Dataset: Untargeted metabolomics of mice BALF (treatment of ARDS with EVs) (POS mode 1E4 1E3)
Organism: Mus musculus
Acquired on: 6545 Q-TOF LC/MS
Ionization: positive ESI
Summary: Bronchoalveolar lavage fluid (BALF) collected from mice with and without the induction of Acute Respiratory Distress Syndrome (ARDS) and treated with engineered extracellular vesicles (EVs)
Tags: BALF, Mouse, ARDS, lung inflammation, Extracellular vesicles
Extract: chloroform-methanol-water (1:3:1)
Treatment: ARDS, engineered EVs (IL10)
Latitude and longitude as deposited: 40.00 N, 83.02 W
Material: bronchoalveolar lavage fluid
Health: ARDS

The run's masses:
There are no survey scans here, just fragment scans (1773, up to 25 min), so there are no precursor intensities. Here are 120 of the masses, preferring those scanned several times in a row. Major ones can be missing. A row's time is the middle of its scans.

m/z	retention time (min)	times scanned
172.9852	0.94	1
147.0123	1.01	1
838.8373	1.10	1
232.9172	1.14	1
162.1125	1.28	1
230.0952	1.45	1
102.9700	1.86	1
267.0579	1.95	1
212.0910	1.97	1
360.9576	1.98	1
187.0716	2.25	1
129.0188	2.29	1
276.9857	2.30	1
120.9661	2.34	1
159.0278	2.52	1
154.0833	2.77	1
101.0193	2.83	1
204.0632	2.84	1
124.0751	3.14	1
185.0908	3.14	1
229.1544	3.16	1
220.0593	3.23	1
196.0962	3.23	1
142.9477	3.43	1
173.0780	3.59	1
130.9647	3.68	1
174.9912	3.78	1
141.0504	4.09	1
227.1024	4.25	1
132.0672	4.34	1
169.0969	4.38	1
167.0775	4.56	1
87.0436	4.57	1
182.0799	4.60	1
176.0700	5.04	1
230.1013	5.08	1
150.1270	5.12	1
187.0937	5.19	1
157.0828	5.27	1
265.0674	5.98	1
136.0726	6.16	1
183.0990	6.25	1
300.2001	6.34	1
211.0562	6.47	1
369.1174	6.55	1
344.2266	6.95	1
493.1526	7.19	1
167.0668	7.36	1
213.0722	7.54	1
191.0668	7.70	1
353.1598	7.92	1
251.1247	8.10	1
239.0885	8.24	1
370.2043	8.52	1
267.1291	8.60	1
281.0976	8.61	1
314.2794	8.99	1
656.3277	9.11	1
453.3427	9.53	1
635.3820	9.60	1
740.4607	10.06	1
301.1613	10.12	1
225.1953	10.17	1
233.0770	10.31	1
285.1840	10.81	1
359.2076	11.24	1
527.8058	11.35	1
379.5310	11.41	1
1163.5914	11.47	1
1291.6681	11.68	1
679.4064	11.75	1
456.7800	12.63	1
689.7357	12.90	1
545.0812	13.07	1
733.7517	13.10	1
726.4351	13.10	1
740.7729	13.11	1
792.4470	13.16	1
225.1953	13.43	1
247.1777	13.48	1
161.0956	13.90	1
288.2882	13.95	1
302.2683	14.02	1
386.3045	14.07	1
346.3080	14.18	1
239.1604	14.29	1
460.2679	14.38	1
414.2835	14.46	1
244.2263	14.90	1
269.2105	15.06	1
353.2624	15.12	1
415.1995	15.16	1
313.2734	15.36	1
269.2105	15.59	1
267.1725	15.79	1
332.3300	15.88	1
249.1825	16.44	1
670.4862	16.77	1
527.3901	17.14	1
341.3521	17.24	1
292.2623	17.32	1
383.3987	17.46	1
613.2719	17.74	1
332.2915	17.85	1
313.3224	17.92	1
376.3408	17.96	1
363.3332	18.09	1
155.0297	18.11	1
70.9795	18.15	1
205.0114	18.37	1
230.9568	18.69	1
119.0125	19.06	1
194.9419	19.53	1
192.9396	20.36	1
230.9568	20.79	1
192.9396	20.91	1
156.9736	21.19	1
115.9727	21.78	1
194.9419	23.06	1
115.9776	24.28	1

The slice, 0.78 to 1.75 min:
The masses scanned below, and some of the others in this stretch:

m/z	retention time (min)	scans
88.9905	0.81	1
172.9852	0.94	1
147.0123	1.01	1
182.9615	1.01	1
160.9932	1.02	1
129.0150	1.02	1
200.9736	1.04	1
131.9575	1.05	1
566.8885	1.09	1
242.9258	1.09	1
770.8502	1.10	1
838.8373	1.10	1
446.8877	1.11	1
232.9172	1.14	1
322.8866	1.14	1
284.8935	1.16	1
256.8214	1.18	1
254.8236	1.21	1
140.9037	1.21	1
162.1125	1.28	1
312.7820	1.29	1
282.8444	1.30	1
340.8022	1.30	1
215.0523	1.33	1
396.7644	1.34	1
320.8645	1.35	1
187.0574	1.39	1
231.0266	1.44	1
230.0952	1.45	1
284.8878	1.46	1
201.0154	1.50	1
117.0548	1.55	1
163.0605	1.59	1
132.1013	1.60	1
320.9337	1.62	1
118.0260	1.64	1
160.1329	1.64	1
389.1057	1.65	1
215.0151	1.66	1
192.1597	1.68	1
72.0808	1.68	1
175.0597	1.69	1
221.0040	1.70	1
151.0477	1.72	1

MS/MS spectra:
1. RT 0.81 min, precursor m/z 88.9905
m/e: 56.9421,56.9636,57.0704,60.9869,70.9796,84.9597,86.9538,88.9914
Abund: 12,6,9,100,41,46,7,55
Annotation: Reads as inorganic or metal-containing ion.

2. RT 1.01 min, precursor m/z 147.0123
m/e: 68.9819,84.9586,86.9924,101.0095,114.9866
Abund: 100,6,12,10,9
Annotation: Reads as inorganic or metal-containing ion.

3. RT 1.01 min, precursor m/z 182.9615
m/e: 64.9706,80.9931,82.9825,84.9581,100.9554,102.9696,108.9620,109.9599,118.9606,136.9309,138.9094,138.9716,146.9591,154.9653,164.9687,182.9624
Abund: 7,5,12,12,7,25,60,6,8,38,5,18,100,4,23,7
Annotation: Reads as inorganic or metal-containing ion.

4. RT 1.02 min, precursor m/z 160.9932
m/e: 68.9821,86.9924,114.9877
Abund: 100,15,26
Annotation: Reads as inorganic or metal-containing ion.

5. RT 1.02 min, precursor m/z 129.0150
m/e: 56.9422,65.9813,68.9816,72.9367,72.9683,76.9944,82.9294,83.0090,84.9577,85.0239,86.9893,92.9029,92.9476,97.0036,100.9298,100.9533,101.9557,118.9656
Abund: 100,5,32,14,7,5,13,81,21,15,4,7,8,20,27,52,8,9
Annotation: Reads as inorganic or metal-containing ion.

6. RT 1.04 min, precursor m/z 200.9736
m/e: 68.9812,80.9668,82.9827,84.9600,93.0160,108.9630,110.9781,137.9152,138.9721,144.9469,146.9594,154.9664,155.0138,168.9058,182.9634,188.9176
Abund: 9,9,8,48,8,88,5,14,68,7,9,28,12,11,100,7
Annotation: Reads as inorganic or metal-containing ion.

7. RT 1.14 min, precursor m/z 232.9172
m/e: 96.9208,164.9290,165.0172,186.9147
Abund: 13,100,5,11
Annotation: Reads as inorganic or metal-containing ion.

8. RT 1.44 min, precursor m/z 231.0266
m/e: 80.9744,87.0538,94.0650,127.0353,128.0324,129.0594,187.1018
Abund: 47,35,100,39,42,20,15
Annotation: Tentative formulas, best first: C7H8ClN4O3+, score 0.19.

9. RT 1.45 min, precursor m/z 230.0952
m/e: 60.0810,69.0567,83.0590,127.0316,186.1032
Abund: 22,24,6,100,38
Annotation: [M+H]+ of Ergothioneine (C9H15N3O2S); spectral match. C[N+](C)(C)C(Cc1c[nH]c(=S)[nH]1)C(=O)[O-].
Fragment ions: 127.0316 = C5H7N2S+; 83.0590 = C4H7N2+; 60.0810 = C3H10N+ protonated trimethylamine

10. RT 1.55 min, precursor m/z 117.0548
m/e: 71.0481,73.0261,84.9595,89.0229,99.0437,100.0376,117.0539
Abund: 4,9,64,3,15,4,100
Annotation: The ion is C5H9O3+.

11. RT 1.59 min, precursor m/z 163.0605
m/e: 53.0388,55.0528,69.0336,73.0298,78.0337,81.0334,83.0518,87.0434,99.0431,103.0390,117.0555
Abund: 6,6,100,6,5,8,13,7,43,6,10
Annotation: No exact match. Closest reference: Mannitol, OCC(O)C(O)C(O)C(O)CO ([M+H-2H2O]+ 147.0652), shifted by +15.9949 (+O). 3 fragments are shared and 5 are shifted. That gives C6H11O5+. The link is tentative.
Fragment ions: 99.0431 = C5H7O2+ (CH2O2 + H2O lost); 87.0434 = C4H7O2+ (C2H4O3 lost); 81.0334 = C5H5O+; 69.0336 = C4H5O+ (C2H6O4 lost)

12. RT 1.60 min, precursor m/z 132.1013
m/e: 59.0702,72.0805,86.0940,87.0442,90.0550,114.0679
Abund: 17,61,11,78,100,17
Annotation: C6H14NO2+; most likely C6H13NO2 as [M+H]+. No structure assigned.
Fragment ions: 90.0550 = C3H8NO2+ (C3H6 lost); 87.0442 = C4H7O2+ (C2H7N lost); 72.0805 = C4H10N+ (C2H4O2 lost)

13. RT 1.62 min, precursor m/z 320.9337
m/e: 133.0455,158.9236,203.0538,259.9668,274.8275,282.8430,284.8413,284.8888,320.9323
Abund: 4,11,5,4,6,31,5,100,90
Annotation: Reads as inorganic or metal-containing ion.

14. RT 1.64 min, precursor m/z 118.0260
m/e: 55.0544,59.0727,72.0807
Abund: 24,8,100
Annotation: No confident match or formula.

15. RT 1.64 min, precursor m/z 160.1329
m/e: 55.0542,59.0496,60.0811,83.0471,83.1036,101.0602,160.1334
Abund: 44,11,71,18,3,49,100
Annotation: The ion is C8H18NO2+.
Fragment ions: 160.1334 = precursor; 101.0602 = C5H9O2+ (C3H9N lost); 60.0811 = C3H10N+; 59.0496 = C3H7O+; 55.0542 = C4H7+

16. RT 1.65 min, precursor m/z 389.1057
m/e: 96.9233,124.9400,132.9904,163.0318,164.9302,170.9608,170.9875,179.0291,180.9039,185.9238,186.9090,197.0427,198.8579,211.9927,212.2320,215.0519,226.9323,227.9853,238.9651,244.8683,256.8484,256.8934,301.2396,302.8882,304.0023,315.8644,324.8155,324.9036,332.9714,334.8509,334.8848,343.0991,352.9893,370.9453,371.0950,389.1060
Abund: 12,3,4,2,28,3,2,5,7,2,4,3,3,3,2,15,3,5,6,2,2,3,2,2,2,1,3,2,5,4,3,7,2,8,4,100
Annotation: Neutral losses: H2O to 371.0950, CH2O2 to 343.0991.

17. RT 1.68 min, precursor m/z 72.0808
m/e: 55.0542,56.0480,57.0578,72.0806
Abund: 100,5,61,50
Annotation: C4H10N+; most likely C4H9N as [M+H]+. No structure assigned.
Fragment ions: 72.0806 = precursor; 55.0542 = C4H7+ (NH3 lost)

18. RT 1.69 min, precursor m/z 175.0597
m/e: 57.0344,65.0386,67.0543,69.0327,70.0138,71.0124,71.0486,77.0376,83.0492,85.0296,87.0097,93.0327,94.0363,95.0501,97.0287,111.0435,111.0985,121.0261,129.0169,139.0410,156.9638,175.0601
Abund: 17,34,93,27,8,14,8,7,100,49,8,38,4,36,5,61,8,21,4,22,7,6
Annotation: The ion is C7H11O5+.
Fragment ions: 175.0601 = precursor; 129.0169 = C5H5O4+ (C2H6O lost); 111.0435 = C6H7O2+ (CH2O2 + H2O lost); 97.0287 = C5H5O2+ (C2H6O3 lost); 95.0501 = C6H7O+ (CH4O4 lost); 93.0327 = C6H5O+; 83.0492 = C5H7O+ (C2H4O4 lost); 77.0376 = C6H5+; 71.0486 = C4H7O+; 71.0124 = C3H3O2+; 69.0327 = C4H5O+; 67.0543 = C5H7+; 65.0386 = C5H5+; 57.0344 = C3H5O+

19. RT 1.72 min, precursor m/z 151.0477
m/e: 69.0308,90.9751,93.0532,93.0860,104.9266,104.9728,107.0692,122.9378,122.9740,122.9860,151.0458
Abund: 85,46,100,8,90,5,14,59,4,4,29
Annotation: No confident match or formula.

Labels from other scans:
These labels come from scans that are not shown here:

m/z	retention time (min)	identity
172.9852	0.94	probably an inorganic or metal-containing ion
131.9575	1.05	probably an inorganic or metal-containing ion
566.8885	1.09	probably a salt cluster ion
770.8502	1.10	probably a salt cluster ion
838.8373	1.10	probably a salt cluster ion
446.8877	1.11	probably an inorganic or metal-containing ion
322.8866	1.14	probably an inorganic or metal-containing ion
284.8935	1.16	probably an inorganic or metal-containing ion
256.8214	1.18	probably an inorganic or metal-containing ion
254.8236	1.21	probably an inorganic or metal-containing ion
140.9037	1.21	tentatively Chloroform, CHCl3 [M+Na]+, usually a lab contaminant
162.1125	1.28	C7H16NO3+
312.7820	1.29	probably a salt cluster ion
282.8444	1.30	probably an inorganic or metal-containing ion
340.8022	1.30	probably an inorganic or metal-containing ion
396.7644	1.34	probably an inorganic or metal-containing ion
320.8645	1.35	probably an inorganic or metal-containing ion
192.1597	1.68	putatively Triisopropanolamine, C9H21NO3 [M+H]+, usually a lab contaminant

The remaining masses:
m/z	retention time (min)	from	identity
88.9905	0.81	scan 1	probably an inorganic or metal-containing ion
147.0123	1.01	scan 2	probably an inorganic or metal-containing ion
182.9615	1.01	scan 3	probably an inorganic or metal-containing ion
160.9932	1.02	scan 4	probably an inorganic or metal-containing ion
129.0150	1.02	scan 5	probably an inorganic or metal-containing ion
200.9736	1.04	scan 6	probably an inorganic or metal-containing ion
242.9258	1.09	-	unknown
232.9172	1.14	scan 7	probably an inorganic or metal-containing ion
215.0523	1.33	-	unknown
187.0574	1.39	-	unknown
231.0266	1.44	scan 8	unknown
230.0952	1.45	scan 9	putatively Ergothioneine, C9H15N3O2S [M+H]+
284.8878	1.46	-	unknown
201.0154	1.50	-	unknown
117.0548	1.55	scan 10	probably C5H9O3+
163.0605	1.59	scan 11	C6H11O5+
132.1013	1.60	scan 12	probably C6H13NO2 [M+H]+
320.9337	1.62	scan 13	probably an inorganic or metal-containing ion
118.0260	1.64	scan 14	unknown
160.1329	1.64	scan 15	C8H18NO2+
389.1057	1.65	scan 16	unknown
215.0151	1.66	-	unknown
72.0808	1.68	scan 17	probably C4H9N [M+H]+
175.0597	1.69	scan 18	C7H11O5+
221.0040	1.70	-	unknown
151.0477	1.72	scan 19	unknown